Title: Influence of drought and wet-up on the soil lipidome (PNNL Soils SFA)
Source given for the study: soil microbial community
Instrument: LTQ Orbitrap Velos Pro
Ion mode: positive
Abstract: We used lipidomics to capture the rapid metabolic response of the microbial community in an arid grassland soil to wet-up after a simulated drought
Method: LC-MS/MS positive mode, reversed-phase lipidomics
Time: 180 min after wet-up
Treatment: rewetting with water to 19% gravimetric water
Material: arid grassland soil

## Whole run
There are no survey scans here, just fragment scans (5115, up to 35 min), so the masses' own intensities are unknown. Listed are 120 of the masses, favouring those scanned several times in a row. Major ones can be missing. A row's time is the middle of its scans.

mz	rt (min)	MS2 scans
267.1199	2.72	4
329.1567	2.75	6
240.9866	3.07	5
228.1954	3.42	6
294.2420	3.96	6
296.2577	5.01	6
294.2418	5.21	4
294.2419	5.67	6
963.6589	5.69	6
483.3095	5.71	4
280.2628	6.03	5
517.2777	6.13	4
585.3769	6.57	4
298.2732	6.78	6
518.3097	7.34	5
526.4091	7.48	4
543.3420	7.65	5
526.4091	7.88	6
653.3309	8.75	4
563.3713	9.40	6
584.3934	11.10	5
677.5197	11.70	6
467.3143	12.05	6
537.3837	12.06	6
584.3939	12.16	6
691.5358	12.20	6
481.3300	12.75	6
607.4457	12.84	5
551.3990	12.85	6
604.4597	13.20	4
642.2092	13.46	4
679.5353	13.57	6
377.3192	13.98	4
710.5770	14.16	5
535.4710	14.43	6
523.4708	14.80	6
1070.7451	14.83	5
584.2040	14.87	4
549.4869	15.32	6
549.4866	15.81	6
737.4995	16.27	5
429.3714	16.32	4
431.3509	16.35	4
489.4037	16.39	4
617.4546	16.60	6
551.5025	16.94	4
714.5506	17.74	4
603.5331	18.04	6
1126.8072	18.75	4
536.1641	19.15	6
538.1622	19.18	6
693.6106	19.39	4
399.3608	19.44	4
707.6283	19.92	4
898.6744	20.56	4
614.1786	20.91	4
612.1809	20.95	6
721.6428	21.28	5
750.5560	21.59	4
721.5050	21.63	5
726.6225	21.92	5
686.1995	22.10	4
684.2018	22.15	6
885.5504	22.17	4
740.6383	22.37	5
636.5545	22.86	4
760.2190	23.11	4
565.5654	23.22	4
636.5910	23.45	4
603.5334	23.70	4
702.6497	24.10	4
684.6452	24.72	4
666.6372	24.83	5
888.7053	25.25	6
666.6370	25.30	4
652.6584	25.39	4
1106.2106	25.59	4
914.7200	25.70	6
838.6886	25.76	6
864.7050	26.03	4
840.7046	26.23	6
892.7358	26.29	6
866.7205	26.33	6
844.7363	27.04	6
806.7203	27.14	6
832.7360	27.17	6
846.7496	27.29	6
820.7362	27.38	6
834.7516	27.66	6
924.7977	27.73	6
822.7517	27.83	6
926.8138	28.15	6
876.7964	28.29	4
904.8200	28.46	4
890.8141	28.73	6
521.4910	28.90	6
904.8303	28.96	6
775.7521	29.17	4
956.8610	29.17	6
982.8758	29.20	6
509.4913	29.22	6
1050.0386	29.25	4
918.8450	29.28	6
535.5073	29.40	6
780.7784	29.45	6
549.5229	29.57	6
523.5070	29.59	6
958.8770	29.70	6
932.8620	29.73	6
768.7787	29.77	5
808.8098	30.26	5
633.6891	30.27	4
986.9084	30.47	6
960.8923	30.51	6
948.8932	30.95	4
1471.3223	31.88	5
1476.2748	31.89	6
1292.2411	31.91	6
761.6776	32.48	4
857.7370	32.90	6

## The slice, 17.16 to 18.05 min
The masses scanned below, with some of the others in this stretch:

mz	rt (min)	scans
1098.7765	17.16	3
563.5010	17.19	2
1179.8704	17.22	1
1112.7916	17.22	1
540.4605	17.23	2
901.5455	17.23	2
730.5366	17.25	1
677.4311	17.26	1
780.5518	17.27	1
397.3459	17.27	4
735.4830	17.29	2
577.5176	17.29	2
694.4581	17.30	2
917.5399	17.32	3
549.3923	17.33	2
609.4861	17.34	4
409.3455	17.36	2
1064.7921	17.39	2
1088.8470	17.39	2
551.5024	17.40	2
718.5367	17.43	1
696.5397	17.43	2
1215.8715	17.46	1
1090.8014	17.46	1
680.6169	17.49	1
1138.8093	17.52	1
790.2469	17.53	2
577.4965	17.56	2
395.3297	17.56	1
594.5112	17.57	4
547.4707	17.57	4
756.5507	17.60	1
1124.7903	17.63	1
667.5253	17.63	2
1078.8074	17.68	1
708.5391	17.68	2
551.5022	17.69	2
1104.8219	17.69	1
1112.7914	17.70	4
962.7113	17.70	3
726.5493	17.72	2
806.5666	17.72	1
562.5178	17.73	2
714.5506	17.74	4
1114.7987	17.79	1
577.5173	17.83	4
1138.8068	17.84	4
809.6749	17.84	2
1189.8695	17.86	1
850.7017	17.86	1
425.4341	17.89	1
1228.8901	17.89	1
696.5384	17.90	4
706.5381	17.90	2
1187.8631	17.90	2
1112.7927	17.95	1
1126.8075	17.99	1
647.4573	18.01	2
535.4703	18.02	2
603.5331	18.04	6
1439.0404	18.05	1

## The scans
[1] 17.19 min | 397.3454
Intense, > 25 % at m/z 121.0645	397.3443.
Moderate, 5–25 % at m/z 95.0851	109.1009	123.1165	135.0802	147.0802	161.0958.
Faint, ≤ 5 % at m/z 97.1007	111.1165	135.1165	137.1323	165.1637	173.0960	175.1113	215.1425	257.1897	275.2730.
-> Ion formula probably C28H45O+.
Peak formulas, by exact mass: 397.3443 C28H45O+ precursor; 161.0958 C11H13O+; 147.0802 C10H11O+; 135.0802 C9H11O+; 123.1165 C9H15+; 121.0645 C8H9O+; 111.1165 C8H15+; 109.1009 C8H13+; 97.1007 C7H13+; 95.0851 C7H11+

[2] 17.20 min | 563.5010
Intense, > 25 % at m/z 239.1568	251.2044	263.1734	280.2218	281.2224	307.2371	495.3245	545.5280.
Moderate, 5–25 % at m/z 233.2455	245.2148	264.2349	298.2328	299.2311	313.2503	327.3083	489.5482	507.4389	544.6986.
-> Ion formula C36H67O4+; adduct and structure open. This scan alone may not settle the call. Some main peaks are unassigned, so the spectrum may be mixed.

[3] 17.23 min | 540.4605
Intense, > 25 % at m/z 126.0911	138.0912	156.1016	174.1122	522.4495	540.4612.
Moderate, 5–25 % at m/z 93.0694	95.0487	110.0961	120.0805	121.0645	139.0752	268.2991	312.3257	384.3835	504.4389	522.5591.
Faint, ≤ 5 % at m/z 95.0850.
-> Likely the lipid Cer 32:2;O4 (C32H61NO5, [M+H]+).
Peak formulas, by exact mass: 540.4612 C32H62NO5+ precursor; 522.4495 C32H60NO4+ (loss of H2O); 504.4389 C32H58NO3+ (loss of 2 H2O); 384.3835 C24H50NO2+; 312.3257 C20H42NO+; 268.2991 C18H38N+; 174.1122 C8H16NO3+; 156.1016 C8H14NO2+; 139.0752 C8H11O2+; 138.0912 C8H12NO+; 126.0911 C7H12NO+; 121.0645 C8H9O+; 120.0805 C8H10N+; 110.0961 C7H12N+; 95.0850 C7H11+; 95.0487 C6H7O+; 93.0694 C7H9+

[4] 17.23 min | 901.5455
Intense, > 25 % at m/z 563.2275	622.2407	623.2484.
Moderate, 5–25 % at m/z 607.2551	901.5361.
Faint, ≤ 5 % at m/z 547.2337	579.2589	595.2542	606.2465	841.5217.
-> [M+H]+ of C55H72N4O7; a weak lead is C=CC1=C(C)C2=NC1=CC1=NC(=C(CC)C1=CO)C=c1[nH]c3c(c1C)C(=O)C(O)(C(=O)OC)C=3C1=NC(=C2)C(C)C1CCC(=O)OCC=C(C)CCCC(C)CCCC(C)CCCC(C)C or something close to it.
Peak formulas, by exact mass: 901.5361 C55H73N4O7+ precursor; 623.2484 C35H35N4O7+; 622.2407 C35H34N4O7+•; 607.2551 C35H35N4O6+; 579.2589 C34H35N4O5+; 563.2275 C33H31N4O5+

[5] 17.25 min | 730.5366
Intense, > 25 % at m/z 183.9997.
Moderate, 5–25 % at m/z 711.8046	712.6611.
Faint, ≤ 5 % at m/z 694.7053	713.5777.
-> Ion formula probably C40H77NO8P+. This scan alone may not settle the call.
Peak formulas, by exact mass: 183.9997 C3H7NO6P+

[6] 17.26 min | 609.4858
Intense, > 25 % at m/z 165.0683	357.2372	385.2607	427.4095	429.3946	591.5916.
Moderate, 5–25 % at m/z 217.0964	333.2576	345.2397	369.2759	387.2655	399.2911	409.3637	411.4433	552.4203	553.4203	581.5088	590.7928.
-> Ion formula probably C40H65O4+. Some main peaks are unassigned, so the spectrum may be mixed.

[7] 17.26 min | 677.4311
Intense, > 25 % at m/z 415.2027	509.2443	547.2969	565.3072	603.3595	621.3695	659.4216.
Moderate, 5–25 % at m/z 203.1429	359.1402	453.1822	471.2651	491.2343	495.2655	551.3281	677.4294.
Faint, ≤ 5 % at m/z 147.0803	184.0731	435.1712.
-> Ion formula probably C42H62O5P+.
Peak formulas, by exact mass: 677.4294 C42H62O5P+ precursor; 659.4216 C42H60O4P+ (loss of H2O); 621.3695 C38H54O5P+ (loss of C4H8); 603.3595 C38H52O4P+ (loss of C4H10O); 565.3072 C34H46O5P+; 551.3281 C34H48O4P+; 547.2969 C34H44O4P+; 509.2443 C30H38O5P+; 495.2655 C30H40O4P+; 491.2343 C30H36O4P+; 471.2651 C28H40O4P+; 453.1822 C26H30O5P+; 415.2027 C24H32O4P+; 359.1402 C20H24O4P+; 203.1429 C14H19O+; 147.0803 C10H11O+

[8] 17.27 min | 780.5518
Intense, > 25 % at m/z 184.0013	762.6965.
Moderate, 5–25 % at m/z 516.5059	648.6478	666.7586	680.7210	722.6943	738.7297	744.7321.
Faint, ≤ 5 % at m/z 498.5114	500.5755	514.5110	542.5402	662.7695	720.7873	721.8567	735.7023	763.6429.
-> Ion formula probably C44H79NO8P+.

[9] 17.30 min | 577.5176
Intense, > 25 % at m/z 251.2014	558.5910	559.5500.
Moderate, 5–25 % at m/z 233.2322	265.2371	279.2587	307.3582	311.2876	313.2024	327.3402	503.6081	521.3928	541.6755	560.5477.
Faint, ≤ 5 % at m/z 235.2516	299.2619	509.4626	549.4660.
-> Ion formula probably C37H69O4+. This scan alone may not settle the call.

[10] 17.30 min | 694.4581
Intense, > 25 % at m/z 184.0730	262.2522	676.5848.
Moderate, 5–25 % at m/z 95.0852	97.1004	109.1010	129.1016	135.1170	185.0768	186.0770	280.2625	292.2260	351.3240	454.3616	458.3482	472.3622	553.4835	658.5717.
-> By mass alone: 135.1170 C10H15+, 129.1016 C6H13N2O+, 109.1010 C8H13+, 97.1004 C7H13+, 95.0852 C7H11+.

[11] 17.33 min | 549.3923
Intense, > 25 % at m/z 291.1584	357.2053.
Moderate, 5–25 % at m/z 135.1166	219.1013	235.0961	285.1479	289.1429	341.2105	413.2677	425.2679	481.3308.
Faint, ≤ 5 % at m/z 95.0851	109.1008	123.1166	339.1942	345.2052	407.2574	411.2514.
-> Ion formula probably C36H53O4+. Class: Prenol lipids.
Peak formulas, by exact mass: 481.3308 C31H45O4+ (loss of C5H8); 425.2679 C27H37O4+; 413.2677 C26H37O4+; 411.2514 C26H35O4+; 357.2053 C22H29O4+; 341.2105 C22H29O3+; 291.1584 C17H23O4+; 289.1429 C17H21O4+; 285.1479 C18H21O3+; 235.0961 C13H15O4+; 219.1013 C13H15O3+; 135.1166 C10H15+; 109.1008 C8H13+

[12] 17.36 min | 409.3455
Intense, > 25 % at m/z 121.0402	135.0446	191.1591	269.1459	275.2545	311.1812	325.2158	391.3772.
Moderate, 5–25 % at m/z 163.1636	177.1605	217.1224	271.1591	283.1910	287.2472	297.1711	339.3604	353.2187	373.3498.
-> Ion formula C29H45O+; adduct and structure open. This scan alone may not settle the call. Some main peaks are unassigned, so the spectrum may be mixed.

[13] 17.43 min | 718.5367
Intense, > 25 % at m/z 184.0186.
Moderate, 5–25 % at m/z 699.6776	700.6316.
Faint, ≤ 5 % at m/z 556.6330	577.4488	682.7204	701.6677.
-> Ion formula probably C39H77NO8P+. This scan alone may not settle the call. Some main peaks are unassigned, so the spectrum may be mixed.

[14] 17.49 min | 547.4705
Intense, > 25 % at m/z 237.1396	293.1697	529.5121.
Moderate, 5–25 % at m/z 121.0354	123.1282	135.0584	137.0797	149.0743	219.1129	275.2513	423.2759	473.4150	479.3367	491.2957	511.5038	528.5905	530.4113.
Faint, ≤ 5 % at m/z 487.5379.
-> Ion formula C35H63O4+; adduct and structure open. This scan alone may not settle the call. Some main peaks are unassigned, so the spectrum may be mixed.

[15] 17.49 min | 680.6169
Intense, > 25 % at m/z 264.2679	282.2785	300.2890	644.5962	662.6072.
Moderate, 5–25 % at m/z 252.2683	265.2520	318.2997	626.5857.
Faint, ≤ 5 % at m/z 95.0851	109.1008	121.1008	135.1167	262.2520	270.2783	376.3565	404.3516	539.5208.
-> Likely the lipid Cer 42:2;O4 (C42H81NO5, [M+H]+).
Peak formulas, by exact mass: 662.6072 C42H80NO4+ (loss of H2O); 644.5962 C42H78NO3+ (loss of 2 H2O); 626.5857 C42H76NO2+ (loss of 3 H2O); 318.2997 C18H40NO3+; 300.2890 C18H38NO2+; 282.2785 C18H36NO+; 265.2520 C18H33O+; 264.2679 C18H34N+; 252.2683 C17H34N+; 121.1008 C9H13+; 95.0851 C7H11+

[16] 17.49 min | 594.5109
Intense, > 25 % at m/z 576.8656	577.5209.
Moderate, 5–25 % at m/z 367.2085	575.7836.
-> Likely inorganic or metal-containing ion.

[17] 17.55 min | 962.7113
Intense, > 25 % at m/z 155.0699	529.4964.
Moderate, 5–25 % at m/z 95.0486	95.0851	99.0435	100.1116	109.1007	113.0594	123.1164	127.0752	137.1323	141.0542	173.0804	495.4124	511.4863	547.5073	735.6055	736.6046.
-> By mass alone: 173.0804 C8H13O4+, 155.0699 C8H11O3+, 141.0542 C7H9O3+, 137.1323 C10H17+, 127.0752 C7H11O2+, 123.1164 C9H15+, 113.0594 C6H9O2+, 109.1007 C8H13+, 100.1116 C6H14N+, 95.0851 C7H11+.

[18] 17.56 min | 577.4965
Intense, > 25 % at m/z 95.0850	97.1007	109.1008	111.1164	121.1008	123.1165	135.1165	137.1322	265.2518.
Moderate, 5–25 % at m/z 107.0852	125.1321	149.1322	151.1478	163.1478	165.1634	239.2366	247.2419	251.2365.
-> Precursor ion composition C40H65O2+; no structure assigned.
Peak formulas, by exact mass: 265.2518 C18H33O+; 251.2365 C17H31O+; 247.2419 C18H31+; 239.2366 C16H31O+; 165.1634 C12H21+; 163.1478 C12H19+; 151.1478 C11H19+; 149.1322 C11H17+; 137.1322 C10H17+; 135.1165 C10H15+; 125.1321 C9H17+; 123.1165 C9H15+; 121.1008 C9H13+; 111.1164 C8H15+; 109.1008 C8H13+; 107.0852 C8H11+; 97.1007 C7H13+; 95.0850 C7H11+

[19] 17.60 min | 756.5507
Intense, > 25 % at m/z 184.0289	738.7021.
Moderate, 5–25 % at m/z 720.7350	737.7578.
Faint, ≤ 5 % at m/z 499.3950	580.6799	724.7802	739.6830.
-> Ion formula probably C42H79NO8P+. This scan alone may not settle the call.

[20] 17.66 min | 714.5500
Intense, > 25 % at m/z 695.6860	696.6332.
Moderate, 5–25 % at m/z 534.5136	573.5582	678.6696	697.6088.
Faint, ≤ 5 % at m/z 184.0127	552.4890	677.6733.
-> Ion formula probably C40H76NO9+. This scan alone may not settle the call. Some main peaks are unassigned, so the spectrum may be mixed.

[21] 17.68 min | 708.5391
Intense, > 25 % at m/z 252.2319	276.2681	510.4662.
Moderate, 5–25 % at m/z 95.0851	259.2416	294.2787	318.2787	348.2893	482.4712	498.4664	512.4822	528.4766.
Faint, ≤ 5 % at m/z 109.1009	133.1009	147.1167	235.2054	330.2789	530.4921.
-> A weak lead: HexCer 35:4;O2, C41H73NO8, [M+H]+.
Peak formulas, by exact mass: 530.4921 C35H64NO2+; 528.4766 C35H62NO2+; 512.4822 C35H62NO+; 510.4662 C35H60NO+; 498.4664 C34H60NO+; 482.4712 C34H60N+; 348.2893 C22H38NO2+; 330.2789 C22H36NO+; 318.2787 C21H36NO+; 294.2787 C19H36NO+; 276.2681 C19H34N+; 259.2416 C19H31+; 252.2319 C16H30NO+; 235.2054 C16H27O+; 147.1167 C11H15+; 133.1009 C10H13+; 95.0851 C7H11+

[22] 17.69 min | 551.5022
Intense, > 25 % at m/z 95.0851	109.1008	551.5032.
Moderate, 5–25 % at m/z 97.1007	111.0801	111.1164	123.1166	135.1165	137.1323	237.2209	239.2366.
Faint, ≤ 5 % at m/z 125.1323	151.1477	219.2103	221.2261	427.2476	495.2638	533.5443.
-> Ion formula C35H67O4+; adduct and structure open. Class: Glycerolipids.
Peak formulas, by exact mass: 551.5032 C35H67O4+ precursor; 239.2366 C16H31O+; 237.2209 C16H29O+; 221.2261 C16H29+; 219.2103 C16H27+; 151.1477 C11H19+; 137.1323 C10H17+; 135.1165 C10H15+; 125.1323 C9H17+; 123.1166 C9H15+; 111.1164 C8H15+; 111.0801 C7H11O+; 109.1008 C8H13+; 97.1007 C7H13+; 95.0851 C7H11+

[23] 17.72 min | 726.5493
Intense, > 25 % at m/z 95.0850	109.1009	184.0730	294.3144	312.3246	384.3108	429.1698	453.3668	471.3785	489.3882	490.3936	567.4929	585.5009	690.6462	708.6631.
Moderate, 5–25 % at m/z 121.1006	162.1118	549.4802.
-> By mass alone: 162.1118 C7H16NO3+, 121.1006 C9H13+, 109.1009 C8H13+, 95.0850 C7H11+.

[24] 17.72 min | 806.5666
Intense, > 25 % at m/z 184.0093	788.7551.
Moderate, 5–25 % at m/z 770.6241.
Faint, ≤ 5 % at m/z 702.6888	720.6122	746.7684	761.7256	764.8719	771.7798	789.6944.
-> Ion formula probably C46H81NO8P+. This scan alone may not settle the call.

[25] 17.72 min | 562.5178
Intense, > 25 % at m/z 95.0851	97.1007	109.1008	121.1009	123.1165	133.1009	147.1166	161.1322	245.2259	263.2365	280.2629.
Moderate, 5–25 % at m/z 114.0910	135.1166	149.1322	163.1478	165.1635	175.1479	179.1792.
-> Candidate ion formulas, none certain: C36H68NO3+, score 0.90. If C36H68NO3+: fragment formulas: 280.2629 C18H34NO+, 263.2365 C18H31O+, 245.2259 C18H29+, 179.1792 C13H23+, 175.1479 C13H19+, 165.1635 C12H21+, 163.1478 C12H19+, 161.1322 C12H17+, 149.1322 C11H17+, 147.1166 C11H15+, 135.1166 C10H15+, 133.1009 C10H13+, 123.1165 C9H15+, 121.1009 C9H13+, 114.0910 C6H12NO+, 109.1008 C8H13+, 97.1007 C7H13+, 95.0851 C7H11+.

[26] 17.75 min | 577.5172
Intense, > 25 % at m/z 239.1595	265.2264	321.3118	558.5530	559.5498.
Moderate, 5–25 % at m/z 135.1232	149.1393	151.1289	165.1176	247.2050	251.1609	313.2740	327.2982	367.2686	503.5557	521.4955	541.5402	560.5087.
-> Ion formula C37H69O4+; adduct and structure open. This scan alone may not settle the call. Some main peaks are unassigned, so the spectrum may be mixed.

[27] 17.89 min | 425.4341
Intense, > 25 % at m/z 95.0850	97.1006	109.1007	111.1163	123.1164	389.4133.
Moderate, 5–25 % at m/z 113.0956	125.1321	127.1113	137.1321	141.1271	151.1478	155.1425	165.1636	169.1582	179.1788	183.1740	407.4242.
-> C28H57O2+; most likely C28H56O2 as [M+H]+. No structure assigned. Class: Fatty Acyls.
Peak formulas, by exact mass: 407.4242 C28H55O+ (loss of H2O); 389.4133 C28H53+ (loss of 2 H2O); 183.1740 C12H23O+; 179.1788 C13H23+; 169.1582 C11H21O+; 165.1636 C12H21+; 155.1425 C10H19O+; 151.1478 C11H19+; 141.1271 C9H17O+; 137.1321 C10H17+; 127.1113 C8H15O+; 125.1321 C9H17+; 123.1164 C9H15+; 113.0956 C7H13O+; 111.1163 C8H15+; 109.1007 C8H13+; 97.1006 C7H13+; 95.0850 C7H11+

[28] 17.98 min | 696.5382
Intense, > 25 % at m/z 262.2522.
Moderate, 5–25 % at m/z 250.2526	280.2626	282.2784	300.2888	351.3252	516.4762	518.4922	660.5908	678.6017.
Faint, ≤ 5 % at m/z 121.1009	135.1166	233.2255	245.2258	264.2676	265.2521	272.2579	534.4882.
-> C40H74NO8+; most likely C40H73NO8 as [M+H]+. No structure assigned. Class: Sphingolipids.
Peak formulas, by exact mass: 518.4922 C34H64NO2+; 516.4762 C34H62NO2+; 351.3252 C23H43O2+; 300.2888 C18H38NO2+; 282.2784 C18H36NO+; 280.2626 C18H34NO+; 272.2579 C16H34NO2+; 264.2676 C18H34N+; 262.2522 C18H32N+; 250.2526 C17H32N+; 245.2258 C18H29+

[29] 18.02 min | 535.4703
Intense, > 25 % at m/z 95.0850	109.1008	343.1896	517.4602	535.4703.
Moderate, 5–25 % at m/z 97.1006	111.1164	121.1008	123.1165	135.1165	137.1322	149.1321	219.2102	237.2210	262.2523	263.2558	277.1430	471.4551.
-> Ion formula C34H63O4+; adduct and structure open. Class: Fatty Acyls.
Peak formulas, by exact mass: 535.4703 C34H63O4+ precursor; 517.4602 C34H61O3+ (loss of H2O); 471.4551 C33H59O+ (loss of CH2O2 + H2O); 237.2210 C16H29O+; 219.2102 C16H27+; 149.1321 C11H17+; 137.1322 C10H17+; 135.1165 C10H15+; 123.1165 C9H15+; 121.1008 C9H13+; 111.1164 C8H15+; 109.1008 C8H13+; 97.1006 C7H13+; 95.0850 C7H11+

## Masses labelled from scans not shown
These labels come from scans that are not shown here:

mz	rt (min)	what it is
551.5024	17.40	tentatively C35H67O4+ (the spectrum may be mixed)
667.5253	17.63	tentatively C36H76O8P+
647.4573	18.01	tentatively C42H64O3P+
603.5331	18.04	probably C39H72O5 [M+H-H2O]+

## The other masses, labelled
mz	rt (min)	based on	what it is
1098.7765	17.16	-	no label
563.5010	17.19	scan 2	probably C36H67O4+ (the spectrum may be mixed)
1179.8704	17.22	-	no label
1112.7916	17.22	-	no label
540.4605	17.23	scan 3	likely Cer 32:2;O4, C32H61NO5 [M+H]+
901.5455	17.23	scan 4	tentatively C=CC1=C(C)C2=NC1=CC1=NC(=C(CC)C1=CO)C=c1[nH]c3c(c1C)C(=O)C(O)(C(=O)OC)C=3C1=NC(=C2)C(C)C1CCC(=O)OCC=C(C)CCCC(C)CCCC(C)CCCC(C)C or an isomer, C55H72N4O7 [M+H]+
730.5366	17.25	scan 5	tentatively C40H77NO8P+
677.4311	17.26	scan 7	tentatively C42H62O5P+
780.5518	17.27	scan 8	tentatively C44H79NO8P+
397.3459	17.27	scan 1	tentatively C28H45O+
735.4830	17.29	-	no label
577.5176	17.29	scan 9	tentatively C37H69O4+
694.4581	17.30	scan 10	no label
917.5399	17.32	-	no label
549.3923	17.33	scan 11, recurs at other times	tentatively C36H53O4+ (perhaps background, or a peak's tail)
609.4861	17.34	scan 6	tentatively C40H65O4+ (the spectrum may be mixed)
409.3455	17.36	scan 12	probably C29H45O+ (the spectrum may be mixed)
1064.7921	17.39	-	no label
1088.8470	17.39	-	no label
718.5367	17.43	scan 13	tentatively C39H77NO8P+ (the spectrum may be mixed)
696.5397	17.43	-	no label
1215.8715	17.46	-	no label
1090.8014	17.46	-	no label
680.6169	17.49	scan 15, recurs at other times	likely Cer 42:2;O4, C42H81NO5 [M+H]+ (perhaps background, or a peak's tail)
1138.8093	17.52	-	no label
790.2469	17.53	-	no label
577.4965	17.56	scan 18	C40H65O2+
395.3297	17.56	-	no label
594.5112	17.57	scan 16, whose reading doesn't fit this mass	no label
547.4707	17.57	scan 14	probably C35H63O4+ (the spectrum may be mixed)
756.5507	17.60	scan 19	tentatively C42H79NO8P+
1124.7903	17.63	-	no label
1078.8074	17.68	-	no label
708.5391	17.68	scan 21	tentatively HexCer 35:4;O2, C41H73NO8 [M+H]+
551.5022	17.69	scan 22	C35H67O4+
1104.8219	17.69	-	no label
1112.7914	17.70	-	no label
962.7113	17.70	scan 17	no label
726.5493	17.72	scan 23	no label
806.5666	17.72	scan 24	tentatively C46H81NO8P+
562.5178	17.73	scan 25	no label
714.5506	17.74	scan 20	tentatively C40H76NO9+ (the spectrum may be mixed)
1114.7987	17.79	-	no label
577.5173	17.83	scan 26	probably C37H69O4+ (the spectrum may be mixed)
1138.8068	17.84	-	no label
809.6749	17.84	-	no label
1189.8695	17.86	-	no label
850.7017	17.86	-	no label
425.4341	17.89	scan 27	probably C28H56O2 [M+H]+
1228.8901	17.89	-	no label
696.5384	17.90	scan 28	probably C40H73NO8 [M+H]+
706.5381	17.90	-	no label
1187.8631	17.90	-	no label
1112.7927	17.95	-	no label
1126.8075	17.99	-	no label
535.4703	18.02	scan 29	C34H63O4+
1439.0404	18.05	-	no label